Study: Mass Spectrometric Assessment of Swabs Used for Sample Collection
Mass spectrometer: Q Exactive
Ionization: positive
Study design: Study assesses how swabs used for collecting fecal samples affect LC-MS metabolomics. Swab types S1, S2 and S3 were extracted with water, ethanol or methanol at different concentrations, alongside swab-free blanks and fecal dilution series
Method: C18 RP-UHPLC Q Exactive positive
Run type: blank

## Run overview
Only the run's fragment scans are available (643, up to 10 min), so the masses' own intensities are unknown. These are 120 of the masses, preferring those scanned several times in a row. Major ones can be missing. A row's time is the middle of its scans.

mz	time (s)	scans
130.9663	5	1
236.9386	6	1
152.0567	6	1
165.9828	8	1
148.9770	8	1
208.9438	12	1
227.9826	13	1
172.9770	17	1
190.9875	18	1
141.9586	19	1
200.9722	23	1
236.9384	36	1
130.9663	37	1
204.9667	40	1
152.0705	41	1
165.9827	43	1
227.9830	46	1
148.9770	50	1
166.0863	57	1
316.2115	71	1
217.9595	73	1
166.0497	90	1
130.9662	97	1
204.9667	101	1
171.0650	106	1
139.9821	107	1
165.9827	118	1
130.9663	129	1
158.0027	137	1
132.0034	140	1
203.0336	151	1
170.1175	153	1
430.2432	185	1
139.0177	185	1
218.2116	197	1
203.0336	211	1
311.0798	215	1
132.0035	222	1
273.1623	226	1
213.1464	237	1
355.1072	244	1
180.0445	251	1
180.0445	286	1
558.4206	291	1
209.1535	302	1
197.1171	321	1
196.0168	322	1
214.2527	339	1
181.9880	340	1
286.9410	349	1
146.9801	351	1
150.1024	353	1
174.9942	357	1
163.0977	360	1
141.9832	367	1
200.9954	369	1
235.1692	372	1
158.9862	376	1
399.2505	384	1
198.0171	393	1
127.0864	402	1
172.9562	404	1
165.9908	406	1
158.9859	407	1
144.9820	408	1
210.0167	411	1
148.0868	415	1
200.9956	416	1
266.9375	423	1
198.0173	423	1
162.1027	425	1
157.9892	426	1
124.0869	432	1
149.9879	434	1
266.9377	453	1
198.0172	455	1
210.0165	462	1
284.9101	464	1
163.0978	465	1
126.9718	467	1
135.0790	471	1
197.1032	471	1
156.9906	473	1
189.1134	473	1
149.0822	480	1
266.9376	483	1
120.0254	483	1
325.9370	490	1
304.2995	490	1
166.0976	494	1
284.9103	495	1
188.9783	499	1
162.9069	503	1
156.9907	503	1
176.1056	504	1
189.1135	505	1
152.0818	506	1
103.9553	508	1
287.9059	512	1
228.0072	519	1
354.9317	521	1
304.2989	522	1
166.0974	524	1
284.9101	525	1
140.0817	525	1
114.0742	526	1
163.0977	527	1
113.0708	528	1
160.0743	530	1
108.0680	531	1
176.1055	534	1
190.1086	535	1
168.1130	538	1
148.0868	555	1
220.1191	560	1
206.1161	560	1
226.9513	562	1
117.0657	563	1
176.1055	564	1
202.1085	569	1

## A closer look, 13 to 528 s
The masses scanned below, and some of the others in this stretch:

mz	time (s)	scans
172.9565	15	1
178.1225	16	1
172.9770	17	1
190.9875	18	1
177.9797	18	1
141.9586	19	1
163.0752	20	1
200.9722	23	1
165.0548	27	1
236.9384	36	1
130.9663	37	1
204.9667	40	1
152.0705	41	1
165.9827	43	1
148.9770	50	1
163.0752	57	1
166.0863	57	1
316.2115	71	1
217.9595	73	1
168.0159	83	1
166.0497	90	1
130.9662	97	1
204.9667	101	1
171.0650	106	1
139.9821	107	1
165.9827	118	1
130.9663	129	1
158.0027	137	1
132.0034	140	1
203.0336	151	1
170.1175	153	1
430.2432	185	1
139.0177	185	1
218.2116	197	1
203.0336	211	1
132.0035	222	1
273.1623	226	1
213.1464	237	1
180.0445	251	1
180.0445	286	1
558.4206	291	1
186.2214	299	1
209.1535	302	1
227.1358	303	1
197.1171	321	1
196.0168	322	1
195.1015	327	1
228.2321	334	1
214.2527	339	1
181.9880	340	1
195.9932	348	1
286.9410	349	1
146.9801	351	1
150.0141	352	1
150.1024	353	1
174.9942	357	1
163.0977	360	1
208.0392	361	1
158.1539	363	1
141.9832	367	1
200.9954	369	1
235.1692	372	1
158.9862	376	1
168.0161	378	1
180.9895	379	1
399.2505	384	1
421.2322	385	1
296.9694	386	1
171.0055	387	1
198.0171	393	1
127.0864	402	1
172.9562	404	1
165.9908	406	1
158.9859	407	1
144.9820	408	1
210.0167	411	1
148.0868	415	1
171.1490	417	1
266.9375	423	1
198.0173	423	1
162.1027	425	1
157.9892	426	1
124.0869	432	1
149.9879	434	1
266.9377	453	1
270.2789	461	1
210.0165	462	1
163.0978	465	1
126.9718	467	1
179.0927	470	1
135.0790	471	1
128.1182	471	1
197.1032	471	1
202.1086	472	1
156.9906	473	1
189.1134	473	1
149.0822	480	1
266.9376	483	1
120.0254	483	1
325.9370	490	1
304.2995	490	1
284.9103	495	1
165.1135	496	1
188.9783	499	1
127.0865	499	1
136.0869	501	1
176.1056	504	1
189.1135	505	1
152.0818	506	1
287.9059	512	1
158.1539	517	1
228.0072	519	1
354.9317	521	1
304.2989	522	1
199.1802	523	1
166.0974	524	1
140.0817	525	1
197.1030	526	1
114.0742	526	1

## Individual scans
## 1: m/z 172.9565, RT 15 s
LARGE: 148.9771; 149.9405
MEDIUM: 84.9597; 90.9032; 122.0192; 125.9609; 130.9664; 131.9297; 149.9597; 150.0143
Likely inorganic or metal-containing ion. Confidence 0.80.

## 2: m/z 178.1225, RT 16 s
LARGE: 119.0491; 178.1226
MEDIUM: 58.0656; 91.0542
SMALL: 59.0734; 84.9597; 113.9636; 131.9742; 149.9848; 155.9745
The ion is C11H16NO+. This scan alone may not settle the call. Confidence 0.98.
Assigned peaks:
58.0656 = C3H8N+
91.0542 = C7H7+ (loss of C4H9NO)
119.0491 = C8H7O+ (loss of C3H9N)
178.1226 = C11H16NO+ precursor

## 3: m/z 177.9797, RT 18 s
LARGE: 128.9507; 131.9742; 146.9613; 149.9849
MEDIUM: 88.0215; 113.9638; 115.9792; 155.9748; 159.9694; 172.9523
Likely inorganic or metal-containing ion. Confidence 0.80.

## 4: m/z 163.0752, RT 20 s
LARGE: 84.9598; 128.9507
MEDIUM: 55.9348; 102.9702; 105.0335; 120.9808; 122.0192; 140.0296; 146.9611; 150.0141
Best ion formula, uncertain: C10H11O2+. Some main peaks are unassigned, so the spectrum may be mixed.

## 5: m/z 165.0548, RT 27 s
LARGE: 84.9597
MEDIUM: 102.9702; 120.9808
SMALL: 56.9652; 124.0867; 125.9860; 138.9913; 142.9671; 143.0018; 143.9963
Reads as calcium adduct ion (CaC3H13N2O3+). Confidence 0.56.

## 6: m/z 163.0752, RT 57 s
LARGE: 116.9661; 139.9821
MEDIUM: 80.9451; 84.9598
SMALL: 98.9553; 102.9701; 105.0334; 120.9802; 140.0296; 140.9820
The ion is C10H11O2+. Some main peaks are unassigned, so the spectrum may be mixed.

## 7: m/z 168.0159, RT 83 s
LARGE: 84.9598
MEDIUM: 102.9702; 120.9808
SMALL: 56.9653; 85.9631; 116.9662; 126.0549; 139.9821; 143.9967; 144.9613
Likely inorganic or metal-containing ion. Confidence 0.80.

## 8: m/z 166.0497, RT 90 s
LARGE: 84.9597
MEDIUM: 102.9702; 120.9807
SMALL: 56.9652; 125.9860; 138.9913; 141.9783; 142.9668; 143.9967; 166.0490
Reads as calcium adduct ion (CaC2H12N3O3+). Confidence 0.59.

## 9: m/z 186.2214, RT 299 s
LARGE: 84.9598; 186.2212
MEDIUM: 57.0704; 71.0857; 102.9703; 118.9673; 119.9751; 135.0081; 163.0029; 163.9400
The ion is C12H28N+. Some main peaks are unassigned, so the spectrum may be mixed.

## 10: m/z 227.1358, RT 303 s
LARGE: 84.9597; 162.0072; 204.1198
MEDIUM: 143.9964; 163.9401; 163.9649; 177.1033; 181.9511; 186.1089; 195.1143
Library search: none. No formula scored well.

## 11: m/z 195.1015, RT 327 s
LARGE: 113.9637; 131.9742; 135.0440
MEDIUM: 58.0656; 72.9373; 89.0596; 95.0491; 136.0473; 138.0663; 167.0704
Best ion formula, uncertain: C11H15O3+.

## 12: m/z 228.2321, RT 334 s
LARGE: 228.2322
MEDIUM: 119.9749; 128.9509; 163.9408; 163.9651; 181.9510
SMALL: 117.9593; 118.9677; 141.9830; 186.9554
Likely inorganic or metal-containing ion. Confidence 0.80.

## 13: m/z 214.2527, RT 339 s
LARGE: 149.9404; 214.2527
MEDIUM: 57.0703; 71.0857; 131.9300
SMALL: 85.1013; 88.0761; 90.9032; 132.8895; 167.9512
Best ion formula, uncertain: C14H32N+. Some main peaks are unassigned, so the spectrum may be mixed.

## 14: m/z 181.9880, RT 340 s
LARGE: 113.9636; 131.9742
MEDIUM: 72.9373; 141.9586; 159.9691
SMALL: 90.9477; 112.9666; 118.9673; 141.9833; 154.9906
Likely inorganic or metal-containing ion. Confidence 0.80.

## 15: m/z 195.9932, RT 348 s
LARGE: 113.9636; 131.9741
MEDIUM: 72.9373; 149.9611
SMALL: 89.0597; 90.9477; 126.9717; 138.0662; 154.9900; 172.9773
Likely inorganic or metal-containing ion. Confidence 0.80.

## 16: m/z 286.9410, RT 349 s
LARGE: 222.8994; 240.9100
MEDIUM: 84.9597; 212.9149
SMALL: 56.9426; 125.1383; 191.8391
Likely inorganic or metal-containing ion. Confidence 0.80.

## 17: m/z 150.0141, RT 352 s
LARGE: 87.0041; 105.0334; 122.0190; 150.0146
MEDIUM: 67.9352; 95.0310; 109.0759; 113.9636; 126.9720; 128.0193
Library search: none. No formula scored well. Precursor loses CO to 122.0190.

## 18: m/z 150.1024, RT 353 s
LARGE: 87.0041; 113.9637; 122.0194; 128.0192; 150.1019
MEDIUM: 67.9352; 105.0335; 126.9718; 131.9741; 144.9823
The ion is C8H12N3+. This scan alone may not settle the call. Some main peaks are unassigned, so the spectrum may be mixed.

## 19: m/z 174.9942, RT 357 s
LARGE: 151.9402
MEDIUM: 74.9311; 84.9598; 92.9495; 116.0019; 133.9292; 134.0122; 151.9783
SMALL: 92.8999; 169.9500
Likely inorganic or metal-containing ion. Confidence 0.80.

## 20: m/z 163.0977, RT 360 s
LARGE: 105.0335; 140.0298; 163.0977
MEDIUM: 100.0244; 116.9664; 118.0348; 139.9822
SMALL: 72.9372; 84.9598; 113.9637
Best ion formula, uncertain: C8H11N4+. This scan alone may not settle the call.

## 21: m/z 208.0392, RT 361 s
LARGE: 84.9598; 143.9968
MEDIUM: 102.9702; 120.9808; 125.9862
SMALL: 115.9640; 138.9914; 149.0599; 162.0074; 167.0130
Reads as calcium adduct ion (CaC7H10N3O2+). Confidence 0.80.

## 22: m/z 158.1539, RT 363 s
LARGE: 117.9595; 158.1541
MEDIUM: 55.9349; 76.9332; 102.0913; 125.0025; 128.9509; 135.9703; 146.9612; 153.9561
Ion C9H20NO+, likely [M+H]+ of C9H19NO; structure open. Some main peaks are unassigned, so the spectrum may be mixed.

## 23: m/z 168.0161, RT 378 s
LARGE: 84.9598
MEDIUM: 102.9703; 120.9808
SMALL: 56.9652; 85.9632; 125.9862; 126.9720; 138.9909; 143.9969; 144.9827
Likely inorganic or metal-containing ion. Confidence 0.80.

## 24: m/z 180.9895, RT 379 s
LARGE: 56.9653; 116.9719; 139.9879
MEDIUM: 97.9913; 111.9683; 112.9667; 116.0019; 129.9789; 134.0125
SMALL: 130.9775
Likely inorganic or metal-containing ion. Confidence 0.80.

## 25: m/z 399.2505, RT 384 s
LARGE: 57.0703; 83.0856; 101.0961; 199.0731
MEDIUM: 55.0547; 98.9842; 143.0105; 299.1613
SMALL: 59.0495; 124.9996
[M+H]+ of C18H39O7P, probably Tri(butoxyethyl)phosphate, CCCCOCCOP(=O)(OCCOCCCC)OCCOCCCC. Confidence 0.84. Class: Organic phosphoric acids and derivatives.
Candidates for C18H39O7P [M+H]+, with the chance of each:
Tri(butoxyethyl)phosphate, CCCCOCCOP(=O)(OCCOCCCC)OCCOCCCC, p=0.84
other, p=0.16
Assigned peaks:
55.0547 = C4H7+
57.0703 = C4H9+ from *CCCC
59.0495 = C3H7O+
83.0856 = C6H11+
98.9842 = H4O4P+
101.0961 = C6H13O+ from *CCOCCCC
124.9996 = C2H6O4P+
143.0105 = C2H8O5P+
199.0731 = C6H16O5P+
299.1613 = C12H28O6P+ from *OP(=O)(OCCOCCCC)OCCOCCCC

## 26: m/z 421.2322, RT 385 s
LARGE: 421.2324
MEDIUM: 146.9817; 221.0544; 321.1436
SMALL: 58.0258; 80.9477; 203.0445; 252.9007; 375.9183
Elutes with scan 25, and the two masses fit one molecule, C18H39O7P, as [M+H]+ there and [M+Na]+ here. The ion is then C18H39NaO7P+.
Candidates for C18H39O7P [M+Na]+, with the chance of each:
Tri(butoxyethyl)phosphate, CCCCOCCOP(=O)(OCCOCCCC)OCCOCCCC, p=0.15
other, p=0.85
Assigned peaks:
146.9817 = C2H5NaO4P+
203.0445 = C6H13NaO4P+
221.0544 = C6H15NaO5P+
321.1436 = C12H27NaO6P+
421.2324 = C18H39NaO7P+ precursor

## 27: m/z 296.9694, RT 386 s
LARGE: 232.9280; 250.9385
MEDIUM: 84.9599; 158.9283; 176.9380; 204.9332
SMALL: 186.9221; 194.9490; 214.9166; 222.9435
Likely inorganic or metal-containing ion. Confidence 0.80.

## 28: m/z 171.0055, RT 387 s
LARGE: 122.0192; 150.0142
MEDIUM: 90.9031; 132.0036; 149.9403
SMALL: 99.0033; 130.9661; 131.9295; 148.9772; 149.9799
Best ion formula, uncertain: C8H4NaO3+. This ion alone may not settle the call. Some main peaks are unassigned, so the spectrum may be mixed.

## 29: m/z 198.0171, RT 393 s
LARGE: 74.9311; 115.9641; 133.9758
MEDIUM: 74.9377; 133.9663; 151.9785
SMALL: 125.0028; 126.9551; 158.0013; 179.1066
Likely inorganic or metal-containing ion. Confidence 0.80.

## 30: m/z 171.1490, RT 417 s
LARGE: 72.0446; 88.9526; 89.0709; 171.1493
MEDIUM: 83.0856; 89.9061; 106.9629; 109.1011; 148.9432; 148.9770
The ion is C9H19N2O+. Confidence 0.96.
Candidates for C9H18N2O [M+H]+, with the chance of each:
3-Cyclohexyl-1,1-dimethylurea, CN(C)C(=O)NC1CCCCC1, p=0.20
other, p=0.80
Assigned peaks:
72.0446 = C3H6NO+ (loss of C6H13N)
83.0856 = C6H11+ (loss of C3H8N2O)
89.0709 = C3H9N2O+ (loss of C6H10)
109.1011 = C8H13+ (loss of CH6N2O)
171.1493 = C9H19N2O+ precursor

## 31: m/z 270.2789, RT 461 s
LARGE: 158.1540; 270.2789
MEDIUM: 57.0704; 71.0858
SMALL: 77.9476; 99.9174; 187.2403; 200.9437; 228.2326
Ion C17H36NO+, likely [M+H]+ of C17H35NO; structure open. Confidence 0.96.
Candidates for C17H35NO [M+H]+, with the chance of each:
N,N-bis(2-ethylhexyl)formamide, CCCCC(CC)CN(C=O)CC(CC)CCCC, p=0.28
N,N-dioctylformamide, CCCCCCCCN(C=O)CCCCCCCC, p=0.06
N-octylnonanamide, CCCCCCCCNC(=O)CCCCCCCC, p=0.04
other, p=0.62
Assigned peaks:
57.0704 = C4H9+
71.0858 = C5H11+
158.1540 = C9H20NO+
228.2326 = C14H30NO+ (loss of C3H6)
270.2789 = C17H36NO+ precursor

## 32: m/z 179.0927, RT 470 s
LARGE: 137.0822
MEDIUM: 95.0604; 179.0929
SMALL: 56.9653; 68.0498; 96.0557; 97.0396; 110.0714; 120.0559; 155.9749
The ion is C8H11N4O+. Confidence 1.00.
Assigned peaks:
68.0498 = C4H6N+
95.0604 = C5H7N2+ (loss of C3H4N2O)
120.0559 = C6H6N3+ (loss of C2H5NO)
137.0822 = C6H9N4+ (loss of C2H2O)
179.0929 = C8H11N4O+ precursor

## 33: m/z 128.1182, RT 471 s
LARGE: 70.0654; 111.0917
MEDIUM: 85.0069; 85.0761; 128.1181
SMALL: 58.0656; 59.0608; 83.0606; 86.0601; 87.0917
The ion is C6H14N3+. Confidence 1.00.
Assigned peaks:
58.0656 = C3H8N+ (loss of C3H6N2)
59.0608 = C2H7N2+ (loss of C4H7N)
70.0654 = C4H8N+ (loss of C2H6N2)
83.0606 = C4H7N2+ (loss of C2H7N)
85.0761 = C4H9N2+ (loss of C2H5N)
87.0917 = C4H11N2+ (loss of C2H3N)
111.0917 = C6H11N2+ (loss of NH3)
128.1181 = C6H14N3+ precursor

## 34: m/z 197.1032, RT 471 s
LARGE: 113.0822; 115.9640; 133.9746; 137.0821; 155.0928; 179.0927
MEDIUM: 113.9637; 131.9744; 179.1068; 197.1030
Ion C8H13N4O2+, likely [M+H]+ of C8H12N4O2; structure open. Confidence 0.96. Class: Organonitrogen compounds.
Assigned peaks:
113.0822 = C4H9N4+ (loss of C4H4O2)
137.0821 = C6H9N4+ (loss of C2H4O2)
155.0928 = C6H11N4O+ (loss of C2H2O)
179.0927 = C8H11N4O+ (loss of H2O)
197.1030 = C8H13N4O2+ precursor

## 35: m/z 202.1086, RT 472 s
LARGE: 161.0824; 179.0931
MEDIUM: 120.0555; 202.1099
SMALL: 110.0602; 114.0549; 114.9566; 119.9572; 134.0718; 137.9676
The ion is C10H12N5+. Confidence 0.99.
Assigned peaks:
120.0555 = C6H6N3+ (loss of C4H6N2)
161.0824 = C8H9N4+ (loss of C2H3N)
202.1099 = C10H12N5+ precursor

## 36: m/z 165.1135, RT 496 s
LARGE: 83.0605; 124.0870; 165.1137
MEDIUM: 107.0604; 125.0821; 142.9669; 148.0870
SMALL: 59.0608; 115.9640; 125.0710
The ion is C8H13N4+. Confidence 1.00.
Assigned peaks:
59.0608 = C2H7N2+
83.0605 = C4H7N2+ (loss of C4H6N2)
107.0604 = C6H7N2+ (loss of C2H6N2)
124.0870 = C6H10N3+ (loss of C2H3N)
125.0821 = C5H9N4+ (loss of C3H4)
148.0870 = C8H10N3+ (loss of NH3)
165.1137 = C8H13N4+ precursor

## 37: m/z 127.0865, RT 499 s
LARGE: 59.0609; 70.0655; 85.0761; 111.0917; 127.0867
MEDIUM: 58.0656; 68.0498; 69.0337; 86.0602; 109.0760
Ion C6H11N2O+, likely [M+H]+ of C6H10N2O; structure open. Confidence 0.82.
Assigned peaks:
58.0656 = C3H8N+ (loss of C3H3NO)
59.0609 = C2H7N2+ (loss of C4H4O)
68.0498 = C4H6N+ (loss of C2H5NO)
69.0337 = C4H5O+ (loss of C2H6N2)
70.0655 = C4H8N+ (loss of C2H3NO)
85.0761 = C4H9N2+ (loss of C2H2O)
86.0602 = C4H8NO+ (loss of C2H3N)
109.0760 = C6H9N2+ (loss of H2O)
127.0867 = C6H11N2O+ precursor

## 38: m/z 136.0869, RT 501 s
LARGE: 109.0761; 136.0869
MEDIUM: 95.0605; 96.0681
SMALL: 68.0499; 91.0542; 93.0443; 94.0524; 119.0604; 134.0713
The ion is C7H10N3+. Confidence 1.00.
Assigned peaks:
68.0499 = C4H6N+ (loss of C3H4N2)
93.0443 = C5H5N2+ (loss of C2H5N)
94.0524 = C5H6N2+•
95.0605 = C5H7N2+ (loss of C2H3N)
109.0761 = C6H9N2+ (loss of HCN)
119.0604 = C7H7N2+ (loss of NH3)
136.0869 = C7H10N3+ precursor

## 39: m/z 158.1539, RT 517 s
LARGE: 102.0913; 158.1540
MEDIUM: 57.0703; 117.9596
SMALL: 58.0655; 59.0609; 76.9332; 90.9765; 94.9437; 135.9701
Ion C9H20NO+, likely [M+H]+ of C9H19NO; structure open. Confidence 0.90.
Assigned peaks:
57.0703 = C4H9+
58.0655 = C3H8N+
102.0913 = C5H12NO+ (loss of C4H8)
158.1540 = C9H20NO+ precursor

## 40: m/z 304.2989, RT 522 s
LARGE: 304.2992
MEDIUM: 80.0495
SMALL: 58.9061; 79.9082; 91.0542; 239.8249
The ion is C21H38N+. Confidence 0.95. Class: Pyridines and derivatives.
Assigned peaks:
80.0495 = C5H6N+
91.0542 = C7H7+
304.2992 = C21H38N+ precursor

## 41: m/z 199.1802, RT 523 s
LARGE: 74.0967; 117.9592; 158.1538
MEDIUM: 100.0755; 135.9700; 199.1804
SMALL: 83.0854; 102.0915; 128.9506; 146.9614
The ion is C11H23N2O+. Confidence 0.99. Class: Organic carbonic acids and derivatives.
Assigned peaks:
74.0967 = C4H12N+
100.0755 = C5H10NO+ (loss of C6H13N)
102.0915 = C5H12NO+ (loss of C6H11N)
158.1538 = C9H20NO+ (loss of C2H3N)
199.1804 = C11H23N2O+ precursor

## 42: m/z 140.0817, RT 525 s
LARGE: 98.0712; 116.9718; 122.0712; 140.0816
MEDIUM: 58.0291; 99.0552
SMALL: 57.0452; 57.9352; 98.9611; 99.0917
The ion is C6H10N3O+. Confidence 0.99.
Assigned peaks:
57.0452 = C2H5N2+ (loss of C4H5NO)
58.0291 = C2H4NO+ (loss of C4H6N2)
98.0712 = C4H8N3+ (loss of C2H2O)
99.0552 = C4H7N2O+ (loss of C2H3N)
122.0712 = C6H8N3+ (loss of H2O)
140.0816 = C6H10N3O+ precursor

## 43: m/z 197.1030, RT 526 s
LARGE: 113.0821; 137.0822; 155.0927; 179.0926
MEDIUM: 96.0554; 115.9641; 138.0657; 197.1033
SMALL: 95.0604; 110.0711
Ion C8H13N4O2+, likely [M+H]+ of C8H12N4O2; structure open. Confidence 0.98.
Assigned peaks:
95.0604 = C5H7N2+
96.0554 = C4H6N3+
110.0711 = C5H8N3+ (loss of C3H5NO2)
113.0821 = C4H9N4+ (loss of C4H4O2)
137.0822 = C6H9N4+ (loss of C2H4O2)
138.0657 = C6H8N3O+ (loss of C2H5NO)
155.0927 = C6H11N4O+ (loss of C2H2O)
179.0926 = C8H11N4O+ (loss of H2O)
197.1033 = C8H13N4O2+ precursor

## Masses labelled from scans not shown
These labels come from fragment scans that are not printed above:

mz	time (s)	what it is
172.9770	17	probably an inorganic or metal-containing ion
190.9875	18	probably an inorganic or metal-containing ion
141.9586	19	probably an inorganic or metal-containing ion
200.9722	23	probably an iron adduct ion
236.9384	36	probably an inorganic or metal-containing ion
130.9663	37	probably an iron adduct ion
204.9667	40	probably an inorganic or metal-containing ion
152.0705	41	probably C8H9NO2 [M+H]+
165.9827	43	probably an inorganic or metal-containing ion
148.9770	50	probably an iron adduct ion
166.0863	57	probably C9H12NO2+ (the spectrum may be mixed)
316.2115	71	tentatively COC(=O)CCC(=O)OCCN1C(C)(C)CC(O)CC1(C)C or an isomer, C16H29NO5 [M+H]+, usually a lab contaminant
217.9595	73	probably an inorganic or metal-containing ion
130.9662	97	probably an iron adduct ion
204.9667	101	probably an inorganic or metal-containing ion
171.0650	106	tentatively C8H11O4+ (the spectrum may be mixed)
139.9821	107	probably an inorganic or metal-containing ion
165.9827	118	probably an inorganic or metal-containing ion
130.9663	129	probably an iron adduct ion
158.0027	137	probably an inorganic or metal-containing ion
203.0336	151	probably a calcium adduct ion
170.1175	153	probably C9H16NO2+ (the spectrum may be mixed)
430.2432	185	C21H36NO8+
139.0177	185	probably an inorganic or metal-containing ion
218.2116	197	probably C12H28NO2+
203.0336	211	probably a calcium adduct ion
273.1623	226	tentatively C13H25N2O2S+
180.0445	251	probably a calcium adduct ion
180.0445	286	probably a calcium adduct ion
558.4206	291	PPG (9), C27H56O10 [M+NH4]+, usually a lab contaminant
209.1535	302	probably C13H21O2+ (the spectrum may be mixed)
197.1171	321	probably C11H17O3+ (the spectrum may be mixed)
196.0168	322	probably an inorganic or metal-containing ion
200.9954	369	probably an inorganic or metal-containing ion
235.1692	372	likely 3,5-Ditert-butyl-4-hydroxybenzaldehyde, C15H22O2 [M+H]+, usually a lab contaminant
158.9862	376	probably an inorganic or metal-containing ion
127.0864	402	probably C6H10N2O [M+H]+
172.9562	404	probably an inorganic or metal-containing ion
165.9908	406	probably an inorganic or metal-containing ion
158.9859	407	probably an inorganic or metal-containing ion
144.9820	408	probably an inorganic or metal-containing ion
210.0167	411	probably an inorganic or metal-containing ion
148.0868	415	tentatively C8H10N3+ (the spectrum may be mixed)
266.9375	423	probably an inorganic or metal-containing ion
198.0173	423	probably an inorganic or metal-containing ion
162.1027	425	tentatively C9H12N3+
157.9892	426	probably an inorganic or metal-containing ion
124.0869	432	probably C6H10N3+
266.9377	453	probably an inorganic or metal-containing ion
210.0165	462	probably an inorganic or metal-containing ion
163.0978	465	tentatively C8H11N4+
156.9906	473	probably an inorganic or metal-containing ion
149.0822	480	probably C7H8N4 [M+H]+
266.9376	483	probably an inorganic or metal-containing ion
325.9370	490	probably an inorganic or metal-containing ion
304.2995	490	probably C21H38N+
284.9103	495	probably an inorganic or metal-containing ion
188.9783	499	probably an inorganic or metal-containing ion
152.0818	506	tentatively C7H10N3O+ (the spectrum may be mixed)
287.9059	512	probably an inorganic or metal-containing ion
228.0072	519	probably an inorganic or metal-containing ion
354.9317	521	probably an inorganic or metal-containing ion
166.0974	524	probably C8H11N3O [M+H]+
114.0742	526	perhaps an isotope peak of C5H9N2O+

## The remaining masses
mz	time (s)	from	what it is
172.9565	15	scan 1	probably an inorganic or metal-containing ion
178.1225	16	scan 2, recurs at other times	probably C11H16NO+ (perhaps background, or a peak's tail)
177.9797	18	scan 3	probably an inorganic or metal-containing ion
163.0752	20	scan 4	tentatively C10H11O2+ (the spectrum may be mixed)
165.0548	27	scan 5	probably a calcium adduct ion
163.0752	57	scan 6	probably C10H11O2+ (the spectrum may be mixed)
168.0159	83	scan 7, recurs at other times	probably an inorganic or metal-containing ion (perhaps background, or a peak's tail)
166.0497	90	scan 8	probably a calcium adduct ion
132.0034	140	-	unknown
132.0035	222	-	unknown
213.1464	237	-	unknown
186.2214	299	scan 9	probably C12H28N+ (the spectrum may be mixed)
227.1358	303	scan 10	unknown
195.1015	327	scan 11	tentatively C11H15O3+
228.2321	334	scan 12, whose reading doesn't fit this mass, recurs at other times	unknown (perhaps background, or a peak's tail)
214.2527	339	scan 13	tentatively C14H32N+ (the spectrum may be mixed)
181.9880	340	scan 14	probably an inorganic or metal-containing ion
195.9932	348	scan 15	probably an inorganic or metal-containing ion
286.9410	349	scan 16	probably an inorganic or metal-containing ion
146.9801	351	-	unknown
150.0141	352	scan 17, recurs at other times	unknown (perhaps background, or a peak's tail)
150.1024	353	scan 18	probably C8H12N3+ (the spectrum may be mixed)
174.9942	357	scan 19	probably an inorganic or metal-containing ion
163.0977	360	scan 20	tentatively C8H11N4+
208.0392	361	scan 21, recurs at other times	probably a calcium adduct ion (perhaps background, or a peak's tail)
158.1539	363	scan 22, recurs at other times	probably C9H19NO [M+H]+ (the spectrum may be mixed) (perhaps background, or a peak's tail)
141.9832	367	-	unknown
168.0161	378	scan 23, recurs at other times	probably an inorganic or metal-containing ion (perhaps background, or a peak's tail)
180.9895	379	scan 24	probably an inorganic or metal-containing ion
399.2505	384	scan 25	likely Tri(butoxyethyl)phosphate, C18H39O7P [M+H]+, usually a lab contaminant
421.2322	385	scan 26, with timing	probably [M+Na]+ of the molecule that gives 399.2505 (likely Tri(butoxyethyl)phosphate), usually a lab contaminant
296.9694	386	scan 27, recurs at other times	probably an inorganic or metal-containing ion (perhaps background, or a peak's tail)
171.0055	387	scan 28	tentatively C8H4NaO3+ (the spectrum may be mixed)
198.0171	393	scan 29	probably an inorganic or metal-containing ion
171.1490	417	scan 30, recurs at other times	C9H19N2O+ (perhaps background, or a peak's tail)
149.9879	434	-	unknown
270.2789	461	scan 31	probably C17H35NO [M+H]+
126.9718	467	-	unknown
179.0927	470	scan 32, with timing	probably [M+H-H2O]+ of the molecule that gives 197.1032 (C8H12N4O2)
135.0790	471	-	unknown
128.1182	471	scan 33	C6H14N3+
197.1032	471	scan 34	probably C8H12N4O2 [M+H]+
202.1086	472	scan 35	C10H12N5+
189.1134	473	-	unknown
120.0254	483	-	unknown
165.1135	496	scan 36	C8H13N4+
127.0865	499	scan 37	probably C6H10N2O [M+H]+
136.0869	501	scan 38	C7H10N3+
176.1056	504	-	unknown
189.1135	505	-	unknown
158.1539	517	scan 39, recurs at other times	probably C9H19NO [M+H]+ (perhaps background, or a peak's tail)
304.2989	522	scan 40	C21H38N+
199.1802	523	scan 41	C11H23N2O+
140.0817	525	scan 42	C6H10N3O+
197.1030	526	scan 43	probably C8H12N4O2 [M+H]+

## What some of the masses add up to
- At 384 s, 2 masses probably come from one molecule, likely Tri(butoxyethyl)phosphate (C18H39O7P), usually a lab contaminant: 399.2505 [M+H]+ and 421.2322 [M+Na]+.
- At 471 s, 2 masses probably come from one molecule, C8H12N4O2: 197.1032 [M+H]+ and 179.0927 [M+H-H2O]+.